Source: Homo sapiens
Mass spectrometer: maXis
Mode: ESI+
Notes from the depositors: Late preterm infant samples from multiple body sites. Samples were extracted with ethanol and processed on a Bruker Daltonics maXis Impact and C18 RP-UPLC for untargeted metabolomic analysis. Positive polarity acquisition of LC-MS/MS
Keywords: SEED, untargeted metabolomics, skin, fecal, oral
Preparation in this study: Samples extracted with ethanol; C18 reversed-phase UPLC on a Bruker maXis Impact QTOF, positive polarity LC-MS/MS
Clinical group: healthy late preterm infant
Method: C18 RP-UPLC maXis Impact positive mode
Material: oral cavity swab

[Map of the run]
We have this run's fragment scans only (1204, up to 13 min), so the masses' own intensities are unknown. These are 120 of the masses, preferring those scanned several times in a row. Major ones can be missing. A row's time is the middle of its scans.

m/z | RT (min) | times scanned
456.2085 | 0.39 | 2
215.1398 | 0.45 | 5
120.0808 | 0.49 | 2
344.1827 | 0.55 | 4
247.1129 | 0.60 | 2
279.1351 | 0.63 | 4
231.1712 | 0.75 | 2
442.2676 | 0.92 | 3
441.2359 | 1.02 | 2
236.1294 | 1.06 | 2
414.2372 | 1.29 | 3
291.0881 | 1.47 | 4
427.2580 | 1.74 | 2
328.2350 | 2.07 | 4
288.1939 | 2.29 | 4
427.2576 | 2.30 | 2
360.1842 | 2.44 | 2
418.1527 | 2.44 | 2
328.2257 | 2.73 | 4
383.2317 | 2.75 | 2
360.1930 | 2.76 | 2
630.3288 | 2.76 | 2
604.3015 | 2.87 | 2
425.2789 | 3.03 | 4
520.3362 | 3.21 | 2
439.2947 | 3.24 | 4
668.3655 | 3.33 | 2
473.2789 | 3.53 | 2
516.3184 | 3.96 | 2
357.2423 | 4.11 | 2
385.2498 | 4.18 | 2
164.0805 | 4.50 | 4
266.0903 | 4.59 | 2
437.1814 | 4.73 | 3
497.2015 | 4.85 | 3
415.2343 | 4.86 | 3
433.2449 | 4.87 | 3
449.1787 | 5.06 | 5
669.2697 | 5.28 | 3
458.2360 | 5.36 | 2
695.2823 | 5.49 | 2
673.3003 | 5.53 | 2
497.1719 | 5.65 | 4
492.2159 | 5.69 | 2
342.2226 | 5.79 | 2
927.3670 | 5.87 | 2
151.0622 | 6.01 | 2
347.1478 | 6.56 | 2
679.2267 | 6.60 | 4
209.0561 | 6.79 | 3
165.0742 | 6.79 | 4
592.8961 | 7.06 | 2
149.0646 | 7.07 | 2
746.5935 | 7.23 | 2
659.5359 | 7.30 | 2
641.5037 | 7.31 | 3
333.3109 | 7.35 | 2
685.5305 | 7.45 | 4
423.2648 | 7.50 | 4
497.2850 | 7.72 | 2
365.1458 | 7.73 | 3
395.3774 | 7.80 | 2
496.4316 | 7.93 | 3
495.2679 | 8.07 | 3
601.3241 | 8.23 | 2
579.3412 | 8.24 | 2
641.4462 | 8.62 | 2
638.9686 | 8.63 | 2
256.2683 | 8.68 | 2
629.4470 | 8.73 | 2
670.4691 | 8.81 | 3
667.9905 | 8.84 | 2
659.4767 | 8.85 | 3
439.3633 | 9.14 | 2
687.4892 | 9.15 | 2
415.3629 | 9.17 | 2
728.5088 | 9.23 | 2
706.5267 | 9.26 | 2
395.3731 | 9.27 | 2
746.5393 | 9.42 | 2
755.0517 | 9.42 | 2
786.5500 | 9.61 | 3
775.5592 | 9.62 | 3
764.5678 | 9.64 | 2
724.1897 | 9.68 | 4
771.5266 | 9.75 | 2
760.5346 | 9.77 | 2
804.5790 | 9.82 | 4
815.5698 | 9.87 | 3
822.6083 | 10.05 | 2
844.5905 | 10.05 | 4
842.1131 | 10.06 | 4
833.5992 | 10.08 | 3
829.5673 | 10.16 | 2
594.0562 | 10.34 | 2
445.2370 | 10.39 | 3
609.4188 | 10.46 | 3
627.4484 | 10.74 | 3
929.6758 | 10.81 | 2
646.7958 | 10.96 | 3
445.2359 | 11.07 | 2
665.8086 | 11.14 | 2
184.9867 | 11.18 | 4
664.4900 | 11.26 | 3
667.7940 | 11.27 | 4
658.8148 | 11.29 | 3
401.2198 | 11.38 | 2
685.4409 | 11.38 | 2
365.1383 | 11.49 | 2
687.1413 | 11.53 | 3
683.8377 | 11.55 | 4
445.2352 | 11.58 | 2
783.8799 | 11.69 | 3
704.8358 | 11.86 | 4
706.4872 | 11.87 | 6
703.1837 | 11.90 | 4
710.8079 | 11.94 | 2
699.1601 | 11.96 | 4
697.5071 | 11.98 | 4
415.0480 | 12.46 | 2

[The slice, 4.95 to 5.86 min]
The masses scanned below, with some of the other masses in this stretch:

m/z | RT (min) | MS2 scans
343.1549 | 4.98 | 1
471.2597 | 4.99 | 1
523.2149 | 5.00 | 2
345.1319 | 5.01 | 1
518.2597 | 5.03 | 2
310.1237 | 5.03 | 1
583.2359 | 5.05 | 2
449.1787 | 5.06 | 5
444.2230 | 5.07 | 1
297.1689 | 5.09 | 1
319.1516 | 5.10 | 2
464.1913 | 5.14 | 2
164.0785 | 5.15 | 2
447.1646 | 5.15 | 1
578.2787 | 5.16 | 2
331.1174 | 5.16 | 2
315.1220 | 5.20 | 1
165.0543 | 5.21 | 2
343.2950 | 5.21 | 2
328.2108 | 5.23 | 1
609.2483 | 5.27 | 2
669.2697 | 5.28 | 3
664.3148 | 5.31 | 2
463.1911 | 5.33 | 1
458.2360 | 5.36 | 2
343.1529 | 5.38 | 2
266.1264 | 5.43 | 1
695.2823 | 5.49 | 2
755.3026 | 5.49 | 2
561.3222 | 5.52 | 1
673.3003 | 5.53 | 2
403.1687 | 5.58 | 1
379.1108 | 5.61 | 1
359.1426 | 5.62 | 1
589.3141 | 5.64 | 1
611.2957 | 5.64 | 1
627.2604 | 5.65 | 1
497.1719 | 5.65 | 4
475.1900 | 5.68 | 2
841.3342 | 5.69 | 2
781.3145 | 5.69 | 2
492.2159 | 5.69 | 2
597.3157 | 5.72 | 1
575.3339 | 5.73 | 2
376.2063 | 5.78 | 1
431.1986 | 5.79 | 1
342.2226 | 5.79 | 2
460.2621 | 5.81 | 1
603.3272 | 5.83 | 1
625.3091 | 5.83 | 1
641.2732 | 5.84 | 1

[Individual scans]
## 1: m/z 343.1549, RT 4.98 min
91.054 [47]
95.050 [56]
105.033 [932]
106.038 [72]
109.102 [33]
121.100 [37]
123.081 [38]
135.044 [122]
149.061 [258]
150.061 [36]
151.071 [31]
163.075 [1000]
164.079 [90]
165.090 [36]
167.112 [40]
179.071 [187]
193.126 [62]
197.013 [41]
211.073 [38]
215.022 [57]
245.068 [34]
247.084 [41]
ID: Ion C20H23O5+, likely [M+H]+ of C20H22O5; structure open. Estimated probability 0.79.
Assigned peaks: 179.071 C10H11O3+ loss of C10H12O2; 163.075 C10H11O2+ loss of C10H12O3; 149.061 C9H9O2+ loss of C11H14O3; 135.044 C8H7O2+; 105.033 C7H5O+; 95.050 C6H7O+; 91.054 C7H7+

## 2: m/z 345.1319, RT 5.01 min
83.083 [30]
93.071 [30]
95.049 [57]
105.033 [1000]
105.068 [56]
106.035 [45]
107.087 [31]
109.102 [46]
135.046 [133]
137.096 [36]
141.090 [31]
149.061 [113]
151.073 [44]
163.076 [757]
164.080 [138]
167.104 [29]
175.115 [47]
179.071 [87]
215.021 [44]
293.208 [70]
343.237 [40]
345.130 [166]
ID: Ranked ion formulas (unconfirmed): C17H22NaO6+ 0.12. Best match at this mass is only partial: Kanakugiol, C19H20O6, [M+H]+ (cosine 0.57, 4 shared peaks).

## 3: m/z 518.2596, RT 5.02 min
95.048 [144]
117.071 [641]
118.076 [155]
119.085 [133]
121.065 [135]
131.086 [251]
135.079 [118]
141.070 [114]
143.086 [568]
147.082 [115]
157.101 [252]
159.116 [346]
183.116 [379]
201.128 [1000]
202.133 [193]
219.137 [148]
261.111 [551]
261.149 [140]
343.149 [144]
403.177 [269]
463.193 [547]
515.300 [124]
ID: Ion C24H40NO11+, likely [M+NH4]+ of C24H36O11; structure open. Estimated probability 0.88.
Assigned peaks: 403.177 C22H27O7+; 261.149 C16H21O3+; 261.111 C15H17O4+; 219.137 C14H19O2+; 201.128 C14H17O+; 183.116 C14H15+; 157.101 C12H13+; 147.082 C10H11O+; 143.086 C11H11+; 141.070 C11H9+; 131.086 C10H11+; 121.065 C8H9O+; 119.085 C9H11+; 117.071 C9H9+; 95.048 C6H7O+

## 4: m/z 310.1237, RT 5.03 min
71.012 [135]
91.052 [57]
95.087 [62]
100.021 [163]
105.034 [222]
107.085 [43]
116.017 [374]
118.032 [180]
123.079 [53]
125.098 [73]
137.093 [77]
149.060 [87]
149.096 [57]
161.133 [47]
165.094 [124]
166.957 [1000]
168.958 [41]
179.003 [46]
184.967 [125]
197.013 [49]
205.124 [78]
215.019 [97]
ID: Tentative composition C12H25NO4PS+. Estimated probability 0.67.
Assigned peaks: 166.957 C3H4O4PS+ loss of C9H21N; 161.133 C12H17+; 149.096 C10H13O+; 118.032 C4H8NOS+ loss of C8H17O3P; 116.017 C4H6NOS+ loss of C8H19O3P; 107.085 C8H11+; 105.034 C7H5O+; 100.021 C4H6NS+; 95.087 C7H11+
Possible structures for C12H24NO4PS [M+H]+ (probability): CCCCOP(=O)(OCCCC)SC=CC(=O)NC (in silico) (0.13); not listed (0.87)

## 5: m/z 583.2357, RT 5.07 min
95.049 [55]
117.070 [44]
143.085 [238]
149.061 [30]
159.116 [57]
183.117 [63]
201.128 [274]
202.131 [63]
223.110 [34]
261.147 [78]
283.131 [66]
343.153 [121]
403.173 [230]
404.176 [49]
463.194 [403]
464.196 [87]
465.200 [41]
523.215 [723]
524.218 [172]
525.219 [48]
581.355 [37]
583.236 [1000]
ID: Tentative composition C26H40NaO13+. Estimated probability 0.58.
Assigned peaks: 583.236 precursor; 523.215 C24H36NaO11+ loss of C2H4O2; 403.173 C20H28NaO7+ loss of C6H12O6; 343.153 C18H24NaO5+; 223.110 C14H16NaO+; 201.128 C14H17O+; 183.117 C14H15+; 149.061 C9H9O2+; 143.085 C11H11+; 117.070 C9H9+; 95.049 C6H7O+

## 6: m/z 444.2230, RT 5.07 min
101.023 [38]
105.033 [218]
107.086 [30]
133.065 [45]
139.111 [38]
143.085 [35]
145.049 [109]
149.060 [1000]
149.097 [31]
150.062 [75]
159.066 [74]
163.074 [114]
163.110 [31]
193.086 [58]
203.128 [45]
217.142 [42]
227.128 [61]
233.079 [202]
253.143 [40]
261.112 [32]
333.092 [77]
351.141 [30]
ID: Ion C21H34NO9+, likely [M+NH4]+ of C21H30O9; structure open. A better scan would help confirm this. Estimated probability 0.73.
Assigned peaks: 227.128 C12H19O4+; 203.128 C10H19O4+; 193.086 C11H13O3+; 159.066 C7H11O4+; 149.060 C9H9O2+; 145.049 C6H9O4+; 133.065 C9H9O+; 105.033 C7H5O+

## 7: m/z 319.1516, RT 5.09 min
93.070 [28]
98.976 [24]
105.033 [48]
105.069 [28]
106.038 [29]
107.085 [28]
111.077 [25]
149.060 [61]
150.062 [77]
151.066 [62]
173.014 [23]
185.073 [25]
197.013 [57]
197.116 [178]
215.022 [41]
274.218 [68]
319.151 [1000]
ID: Ion C16H24NaO5+, likely [M+Na]+ of C16H24O5; structure open.

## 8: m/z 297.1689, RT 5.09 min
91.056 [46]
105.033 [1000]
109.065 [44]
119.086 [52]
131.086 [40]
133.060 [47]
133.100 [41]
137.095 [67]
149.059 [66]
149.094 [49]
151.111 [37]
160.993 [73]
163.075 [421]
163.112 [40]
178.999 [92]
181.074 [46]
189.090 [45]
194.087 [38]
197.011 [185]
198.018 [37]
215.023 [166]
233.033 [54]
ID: Elutes with scan 7, and the two masses fit one molecule, C16H24O5, as [M+Na]+ there and [M+H]+ here. The ion is then C16H25O5+.
Assigned peaks: 163.075 C10H11O2+ loss of C6H14O3; 149.059 C9H9O2+ loss of C7H16O3; 137.095 C9H13O+ loss of C7H12O4; 133.100 C10H13+ loss of C6H12O5; 131.086 C10H11+ loss of C6H14O5; 119.086 C9H11+ loss of C7H14O5; 109.065 C7H9O+ loss of C9H16O4; 105.033 C7H5O+ loss of C9H20O4; 91.056 C7H7+

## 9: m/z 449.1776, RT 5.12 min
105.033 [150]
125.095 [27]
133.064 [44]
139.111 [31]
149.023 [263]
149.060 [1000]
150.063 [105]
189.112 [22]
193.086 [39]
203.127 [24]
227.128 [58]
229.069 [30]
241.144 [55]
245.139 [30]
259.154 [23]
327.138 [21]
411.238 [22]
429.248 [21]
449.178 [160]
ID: Appears at about the same time as scan 6, and together they fit one molecule, C21H30O9, as [M+NH4]+ there and [M+Na]+ here. The ion is then C21H30NaO9+.
Assigned peaks: 449.178 precursor; 149.060 C9H9O2+; 149.023 C8H5O3+; 105.033 C7H5O+

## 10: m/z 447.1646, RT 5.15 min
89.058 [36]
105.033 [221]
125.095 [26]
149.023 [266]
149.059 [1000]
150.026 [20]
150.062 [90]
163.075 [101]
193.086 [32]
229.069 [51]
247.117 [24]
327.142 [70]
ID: Tentative composition C23H27O9+. Estimated probability 0.90. Likely class: Benzene and substituted derivatives.
Assigned peaks: 163.075 C10H11O2+; 149.059 C9H9O2+; 149.023 C8H5O3+; 105.033 C7H5O+
Possible structures for C23H26O9 [M+H]+ (probability): O=C(OCCOCCOCCOCCOC(=O)c1ccccc1C(=O)O)c1ccccc1 (in silico) (0.13); O=C(OCCOCCOC(=O)c1ccccc1C(=O)OCCOCCO)c1ccccc1 (in silico) (0.06); not listed (0.81)

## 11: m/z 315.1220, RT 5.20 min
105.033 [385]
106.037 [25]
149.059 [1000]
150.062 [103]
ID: [M+H]+ of C18H18O5; best candidate, uncertain: Diethylene glycol dibenzoate, O=C(OCCOCCOC(=O)c1ccccc1)c1ccccc1. A better scan would help confirm this. Estimated probability 0.68.
Assigned peaks: 149.059 C9H9O2+ loss of C9H10O3; 105.033 C7H5O+
Possible structures for C18H18O5 [M+H]+ (probability): Diethylene glycol dibenzoate, O=C(OCCOCCOC(=O)c1ccccc1)c1ccccc1 (0.68); not listed (0.32)

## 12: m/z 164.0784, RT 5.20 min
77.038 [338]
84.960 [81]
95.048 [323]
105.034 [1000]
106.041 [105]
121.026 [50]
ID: The ion is C10H11O2+. What was isolated is the M+1 isotope of that ion. Estimated probability 0.90.

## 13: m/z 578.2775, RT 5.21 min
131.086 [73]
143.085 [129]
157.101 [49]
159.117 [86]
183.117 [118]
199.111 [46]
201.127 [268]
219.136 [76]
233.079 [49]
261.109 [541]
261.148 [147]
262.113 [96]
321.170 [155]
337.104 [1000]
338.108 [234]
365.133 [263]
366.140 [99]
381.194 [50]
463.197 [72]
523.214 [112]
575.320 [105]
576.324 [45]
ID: By mass alone: 159.117 C12H15+, 131.086 C10H11+.

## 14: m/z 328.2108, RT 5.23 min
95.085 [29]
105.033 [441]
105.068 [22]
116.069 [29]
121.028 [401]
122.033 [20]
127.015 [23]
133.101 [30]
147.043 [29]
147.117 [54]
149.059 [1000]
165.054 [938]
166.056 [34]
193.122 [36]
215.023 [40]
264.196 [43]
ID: Ion C17H30NO5+, likely [M+NH4]+ of C17H26O5; structure open. Estimated probability 0.77.
Assigned peaks: 264.196 C16H26NO2+ loss of CH2O2 + H2O; 165.054 C9H9O3+; 149.059 C9H9O2+; 147.117 C11H15+ loss of C6H15NO5; 121.028 C7H5O2+; 105.033 C7H5O+

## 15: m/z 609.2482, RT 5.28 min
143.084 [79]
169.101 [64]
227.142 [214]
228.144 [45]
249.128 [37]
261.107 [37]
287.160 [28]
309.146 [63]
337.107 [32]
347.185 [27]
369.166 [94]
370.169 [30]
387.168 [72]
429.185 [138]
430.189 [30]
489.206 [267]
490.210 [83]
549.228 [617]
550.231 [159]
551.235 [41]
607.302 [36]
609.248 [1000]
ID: Mass differences fit C2H4O2 to 549.228, C6H12O6 to 429.185.

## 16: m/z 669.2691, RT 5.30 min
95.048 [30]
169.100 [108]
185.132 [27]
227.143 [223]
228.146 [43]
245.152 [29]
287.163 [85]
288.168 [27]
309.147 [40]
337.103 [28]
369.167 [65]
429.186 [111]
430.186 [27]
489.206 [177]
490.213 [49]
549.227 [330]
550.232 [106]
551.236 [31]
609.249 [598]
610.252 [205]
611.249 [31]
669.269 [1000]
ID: Mass differences fit C2H4O2 to 609.249, C6H12O6 to 489.206.

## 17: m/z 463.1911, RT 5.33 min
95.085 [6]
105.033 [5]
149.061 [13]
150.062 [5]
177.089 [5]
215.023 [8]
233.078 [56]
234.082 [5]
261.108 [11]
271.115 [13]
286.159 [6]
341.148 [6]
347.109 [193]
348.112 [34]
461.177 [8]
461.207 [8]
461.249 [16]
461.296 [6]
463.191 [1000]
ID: Ion C22H32NaO9+, likely [M+Na]+ of C22H32O9; structure open. Estimated probability 0.87.
Assigned peaks: 463.191 precursor; 347.109 C16H20NaO7+ loss of C6H12O2; 271.115 C11H20NaO6+ loss of C11H12O3; 233.078 C11H14NaO4+; 149.061 C9H9O2+

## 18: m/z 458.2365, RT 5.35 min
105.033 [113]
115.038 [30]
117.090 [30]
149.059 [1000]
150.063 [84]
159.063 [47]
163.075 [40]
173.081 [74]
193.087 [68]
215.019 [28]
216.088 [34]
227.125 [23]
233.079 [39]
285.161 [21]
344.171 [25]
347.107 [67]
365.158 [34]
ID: Appears at about the same time as scan 17, and together they fit one molecule, C22H32O9, as [M+Na]+ there and [M+NH4]+ here. The ion is then C22H36NO9+.

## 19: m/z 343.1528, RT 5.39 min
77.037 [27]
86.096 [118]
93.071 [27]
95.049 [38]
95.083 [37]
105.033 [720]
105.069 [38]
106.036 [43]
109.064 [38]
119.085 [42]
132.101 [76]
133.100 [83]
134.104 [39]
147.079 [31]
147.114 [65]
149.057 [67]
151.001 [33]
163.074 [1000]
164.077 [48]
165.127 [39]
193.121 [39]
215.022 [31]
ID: By mass alone: 86.096 C5H12N+.

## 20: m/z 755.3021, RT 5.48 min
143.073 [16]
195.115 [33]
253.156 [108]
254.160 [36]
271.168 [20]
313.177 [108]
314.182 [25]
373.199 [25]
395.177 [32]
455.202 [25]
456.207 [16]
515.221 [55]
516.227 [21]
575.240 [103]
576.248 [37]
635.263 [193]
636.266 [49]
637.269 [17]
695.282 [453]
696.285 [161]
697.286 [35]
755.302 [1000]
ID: Mass differences fit C2H4O2 to 695.282, C6H12O6 to 575.240.

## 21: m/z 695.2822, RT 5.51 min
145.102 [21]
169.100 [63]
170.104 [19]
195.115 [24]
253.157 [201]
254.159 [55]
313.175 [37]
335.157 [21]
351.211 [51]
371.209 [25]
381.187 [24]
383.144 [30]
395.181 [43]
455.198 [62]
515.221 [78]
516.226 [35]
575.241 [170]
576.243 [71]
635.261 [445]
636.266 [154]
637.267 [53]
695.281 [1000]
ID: Mass differences fit C2H4O2 to 635.261, C6H12O6 to 515.221.

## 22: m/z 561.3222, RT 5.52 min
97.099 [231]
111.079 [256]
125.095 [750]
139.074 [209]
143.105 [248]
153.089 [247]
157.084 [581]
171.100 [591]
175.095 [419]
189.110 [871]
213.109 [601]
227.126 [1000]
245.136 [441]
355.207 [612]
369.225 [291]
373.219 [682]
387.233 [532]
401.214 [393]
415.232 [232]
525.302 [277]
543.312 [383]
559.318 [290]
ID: Tentative composition C33H46NaO6+. This ion alone may not settle the call. Estimated probability 0.66.
Assigned peaks: 543.312 C33H44NaO5+ loss of H2O; 373.219 C26H29O2+; 245.136 C10H22NaO5+; 227.126 C10H20NaO4+; 213.109 C9H18NaO4+; 171.100 C7H16NaO3+; 157.084 C6H14NaO3+; 153.089 C7H14NaO2+; 139.074 C6H12NaO2+; 125.095 C6H14NaO+; 111.079 C5H12NaO+

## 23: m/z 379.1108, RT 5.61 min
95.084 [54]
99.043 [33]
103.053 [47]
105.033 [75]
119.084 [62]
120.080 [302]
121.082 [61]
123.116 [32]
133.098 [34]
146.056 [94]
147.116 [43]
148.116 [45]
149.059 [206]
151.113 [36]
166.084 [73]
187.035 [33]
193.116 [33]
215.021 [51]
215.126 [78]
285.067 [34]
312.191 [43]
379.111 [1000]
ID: By mass alone: 151.113 C10H15O+.

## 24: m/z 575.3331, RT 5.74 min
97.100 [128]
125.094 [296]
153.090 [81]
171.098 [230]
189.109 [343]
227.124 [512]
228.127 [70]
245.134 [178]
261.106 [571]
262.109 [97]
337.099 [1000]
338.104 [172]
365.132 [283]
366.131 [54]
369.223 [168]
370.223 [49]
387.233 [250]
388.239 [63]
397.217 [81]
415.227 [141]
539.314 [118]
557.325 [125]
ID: Mass differences fit H2O to 557.325, 2 H2O to 539.314. Ranked ion formulas (unconfirmed): C29H48N2NaO8+ 0.54. The first would be C29H48N2O8 as [M+Na]+. Assuming C29H48N2NaO8+: peaks explained: 557.325 C29H46N2NaO7+, 337.099 C13H18N2NaO7+, 261.106 C8H18N2NaO6+, 245.134 C19H17+, 171.098 C7H16NaO3+, 153.090 C7H14NaO2+, 125.094 C6H14NaO+.

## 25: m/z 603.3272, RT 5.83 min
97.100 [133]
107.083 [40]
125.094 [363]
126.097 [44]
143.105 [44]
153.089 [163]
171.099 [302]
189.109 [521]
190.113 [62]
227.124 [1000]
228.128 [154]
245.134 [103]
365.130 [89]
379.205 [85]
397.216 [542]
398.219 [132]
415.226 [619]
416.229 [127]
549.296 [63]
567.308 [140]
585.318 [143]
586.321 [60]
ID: Mass differences fit H2O to 585.318, 2 H2O to 567.308.

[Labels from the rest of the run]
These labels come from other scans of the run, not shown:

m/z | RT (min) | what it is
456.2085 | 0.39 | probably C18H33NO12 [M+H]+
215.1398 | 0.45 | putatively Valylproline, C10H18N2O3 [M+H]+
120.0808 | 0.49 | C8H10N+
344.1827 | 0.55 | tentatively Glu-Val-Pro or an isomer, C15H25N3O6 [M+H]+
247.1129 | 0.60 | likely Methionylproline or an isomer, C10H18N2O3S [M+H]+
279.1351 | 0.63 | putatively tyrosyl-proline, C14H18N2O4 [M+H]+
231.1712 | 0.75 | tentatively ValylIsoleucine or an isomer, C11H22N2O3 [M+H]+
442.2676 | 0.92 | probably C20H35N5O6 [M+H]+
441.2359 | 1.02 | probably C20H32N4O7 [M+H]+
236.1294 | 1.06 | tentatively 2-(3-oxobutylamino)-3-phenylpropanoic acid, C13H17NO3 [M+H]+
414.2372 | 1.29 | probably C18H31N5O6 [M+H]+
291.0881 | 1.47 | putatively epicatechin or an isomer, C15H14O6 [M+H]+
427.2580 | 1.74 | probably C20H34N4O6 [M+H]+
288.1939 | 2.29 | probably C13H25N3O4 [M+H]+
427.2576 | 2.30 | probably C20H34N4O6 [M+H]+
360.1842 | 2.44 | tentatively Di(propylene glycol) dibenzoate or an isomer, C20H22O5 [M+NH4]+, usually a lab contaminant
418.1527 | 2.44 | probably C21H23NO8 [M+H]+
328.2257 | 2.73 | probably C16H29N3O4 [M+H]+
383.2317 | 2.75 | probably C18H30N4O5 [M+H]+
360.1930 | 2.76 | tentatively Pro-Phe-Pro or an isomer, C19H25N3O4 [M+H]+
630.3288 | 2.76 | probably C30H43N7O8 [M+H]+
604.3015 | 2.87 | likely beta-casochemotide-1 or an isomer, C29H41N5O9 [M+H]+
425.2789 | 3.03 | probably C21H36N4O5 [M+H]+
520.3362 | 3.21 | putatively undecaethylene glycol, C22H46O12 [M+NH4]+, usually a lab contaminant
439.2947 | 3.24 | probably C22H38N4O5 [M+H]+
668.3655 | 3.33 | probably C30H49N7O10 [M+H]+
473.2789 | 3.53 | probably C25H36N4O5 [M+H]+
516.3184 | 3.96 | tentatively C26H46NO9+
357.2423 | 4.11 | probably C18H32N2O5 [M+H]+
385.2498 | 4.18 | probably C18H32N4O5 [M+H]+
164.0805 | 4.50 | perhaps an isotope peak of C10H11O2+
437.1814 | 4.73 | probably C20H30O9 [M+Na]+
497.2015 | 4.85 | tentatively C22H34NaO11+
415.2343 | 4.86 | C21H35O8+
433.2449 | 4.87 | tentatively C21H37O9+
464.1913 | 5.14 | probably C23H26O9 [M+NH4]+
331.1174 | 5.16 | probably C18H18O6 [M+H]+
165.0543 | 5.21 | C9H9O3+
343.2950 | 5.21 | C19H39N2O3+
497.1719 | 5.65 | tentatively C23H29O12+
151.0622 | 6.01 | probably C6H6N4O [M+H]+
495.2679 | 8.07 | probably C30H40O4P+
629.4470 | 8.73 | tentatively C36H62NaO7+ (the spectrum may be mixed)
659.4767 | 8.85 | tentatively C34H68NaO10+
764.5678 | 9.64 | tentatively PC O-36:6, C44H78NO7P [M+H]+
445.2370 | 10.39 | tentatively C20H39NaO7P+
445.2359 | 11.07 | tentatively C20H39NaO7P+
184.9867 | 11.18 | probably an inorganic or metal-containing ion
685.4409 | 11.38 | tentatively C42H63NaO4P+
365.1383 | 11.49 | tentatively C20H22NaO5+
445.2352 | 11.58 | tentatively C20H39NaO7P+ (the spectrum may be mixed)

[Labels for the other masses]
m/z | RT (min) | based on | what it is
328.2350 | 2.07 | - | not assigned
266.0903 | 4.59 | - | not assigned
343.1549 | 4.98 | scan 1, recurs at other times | probably C20H22O5 [M+H]+ (perhaps background, or a peak's tail)
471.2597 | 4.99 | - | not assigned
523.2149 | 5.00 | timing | probably [M+Na]+ of the molecule that gives 518.2597 (C24H36O11)
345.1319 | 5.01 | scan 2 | not assigned
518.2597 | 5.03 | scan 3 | probably C24H36O11 [M+NH4]+
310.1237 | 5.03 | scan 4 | tentatively C12H25NO4PS+
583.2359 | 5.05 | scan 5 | tentatively C26H40NaO13+
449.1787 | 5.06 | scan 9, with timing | probably [M+Na]+ of the molecule that gives 444.2230 (C21H30O9)
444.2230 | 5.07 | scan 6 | probably C21H30O9 [M+NH4]+
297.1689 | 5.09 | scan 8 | probably C16H24O5 [M+H]+
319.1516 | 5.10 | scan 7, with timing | probably [M+Na]+ of the molecule that gives 297.1689 (C16H24O5)
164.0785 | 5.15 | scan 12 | perhaps an isotope peak of C10H11O2+
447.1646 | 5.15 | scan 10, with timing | probably [M+H]+ of the molecule that gives 464.1913 (C23H26O9)
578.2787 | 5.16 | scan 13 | not assigned
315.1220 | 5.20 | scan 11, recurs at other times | tentatively Diethylene glycol dibenzoate, C18H18O5 [M+H]+, usually a lab contaminant (perhaps background, or a peak's tail)
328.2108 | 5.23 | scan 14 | probably C17H26O5 [M+NH4]+
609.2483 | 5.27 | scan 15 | not assigned
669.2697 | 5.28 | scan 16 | not assigned
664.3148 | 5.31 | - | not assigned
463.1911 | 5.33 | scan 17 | probably C22H32O9 [M+Na]+
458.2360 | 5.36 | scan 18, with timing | probably [M+NH4]+ of the molecule that gives 463.1911 (C22H32O9)
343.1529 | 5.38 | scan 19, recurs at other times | not assigned (perhaps background, or a peak's tail)
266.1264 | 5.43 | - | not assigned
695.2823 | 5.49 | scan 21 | not assigned
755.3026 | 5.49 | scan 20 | not assigned
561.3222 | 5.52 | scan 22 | tentatively C33H46NaO6+
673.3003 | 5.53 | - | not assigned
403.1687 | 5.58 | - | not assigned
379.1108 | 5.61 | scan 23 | not assigned
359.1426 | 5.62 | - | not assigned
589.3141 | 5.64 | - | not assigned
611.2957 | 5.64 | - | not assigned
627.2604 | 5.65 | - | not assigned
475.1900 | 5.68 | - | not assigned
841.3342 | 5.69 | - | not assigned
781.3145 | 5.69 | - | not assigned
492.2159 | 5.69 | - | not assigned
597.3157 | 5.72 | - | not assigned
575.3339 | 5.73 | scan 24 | not assigned
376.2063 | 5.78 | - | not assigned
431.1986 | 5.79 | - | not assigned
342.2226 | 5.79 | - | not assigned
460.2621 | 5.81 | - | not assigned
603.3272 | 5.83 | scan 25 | not assigned
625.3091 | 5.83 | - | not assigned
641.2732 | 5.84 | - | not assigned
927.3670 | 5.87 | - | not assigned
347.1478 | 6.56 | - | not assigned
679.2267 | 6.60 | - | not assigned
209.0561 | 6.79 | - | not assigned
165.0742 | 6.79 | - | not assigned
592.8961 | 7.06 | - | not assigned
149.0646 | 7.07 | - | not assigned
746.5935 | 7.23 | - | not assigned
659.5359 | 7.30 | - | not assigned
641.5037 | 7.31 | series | likely an ethoxylated polymer, in a series 44.026 Da apart in neutral mass
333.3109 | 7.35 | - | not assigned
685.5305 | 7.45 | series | likely an ethoxylated polymer, in a series 44.026 Da apart in neutral mass
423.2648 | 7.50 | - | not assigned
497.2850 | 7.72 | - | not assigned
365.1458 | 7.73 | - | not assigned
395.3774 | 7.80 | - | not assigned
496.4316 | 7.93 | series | likely an ethoxylated polymer, in a series 44.026 Da apart in neutral mass
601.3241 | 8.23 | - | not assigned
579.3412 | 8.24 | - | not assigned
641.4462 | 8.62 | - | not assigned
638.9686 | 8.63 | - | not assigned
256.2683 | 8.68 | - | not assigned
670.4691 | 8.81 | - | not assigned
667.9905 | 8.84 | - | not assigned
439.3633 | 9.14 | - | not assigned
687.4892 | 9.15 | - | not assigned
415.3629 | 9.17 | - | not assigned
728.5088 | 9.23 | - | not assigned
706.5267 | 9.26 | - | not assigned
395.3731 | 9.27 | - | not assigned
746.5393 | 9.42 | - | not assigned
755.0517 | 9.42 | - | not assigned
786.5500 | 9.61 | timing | probably [M+Na]+ of the molecule that gives 764.5678 (tentatively PC O-36:6)
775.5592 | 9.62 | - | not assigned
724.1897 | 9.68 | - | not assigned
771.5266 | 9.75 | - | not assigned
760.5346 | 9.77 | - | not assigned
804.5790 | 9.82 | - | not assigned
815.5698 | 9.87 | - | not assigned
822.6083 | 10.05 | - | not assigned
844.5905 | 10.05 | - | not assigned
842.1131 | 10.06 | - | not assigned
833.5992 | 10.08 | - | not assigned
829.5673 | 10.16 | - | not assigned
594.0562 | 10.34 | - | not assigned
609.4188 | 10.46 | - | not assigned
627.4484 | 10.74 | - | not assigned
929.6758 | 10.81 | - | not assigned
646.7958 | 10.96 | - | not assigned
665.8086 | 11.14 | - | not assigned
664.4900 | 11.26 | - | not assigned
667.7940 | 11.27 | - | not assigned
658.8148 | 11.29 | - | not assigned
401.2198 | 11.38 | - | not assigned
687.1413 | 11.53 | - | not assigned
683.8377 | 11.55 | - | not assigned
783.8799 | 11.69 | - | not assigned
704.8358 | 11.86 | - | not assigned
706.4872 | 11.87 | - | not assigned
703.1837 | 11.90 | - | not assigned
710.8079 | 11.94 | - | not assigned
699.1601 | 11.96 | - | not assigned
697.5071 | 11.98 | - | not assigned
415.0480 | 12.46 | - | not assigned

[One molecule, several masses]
- At 5.03 min, 2 masses probably come from one molecule, C24H36O11: 518.2597 [M+NH4]+ and 523.2149 [M+Na]+.
- At 5.07 min, 2 masses probably come from one molecule, C21H30O9: 444.2230 [M+NH4]+ and 449.1787 [M+Na]+.
- At 5.09 min, 2 masses probably come from one molecule, C16H24O5: 297.1689 [M+H]+ and 319.1516 [M+Na]+.
- At 5.14 min, 2 masses probably come from one molecule, C23H26O9: 464.1913 [M+NH4]+ and 447.1646 [M+H]+.
- At 5.33 min, 2 masses probably come from one molecule, C22H32O9: 463.1911 [M+Na]+ and 458.2360 [M+NH4]+.
- At 9.64 min, 2 masses probably come from one molecule, tentatively PC O-36:6 (C44H78NO7P): 764.5678 [M+H]+ and 786.5500 [M+Na]+.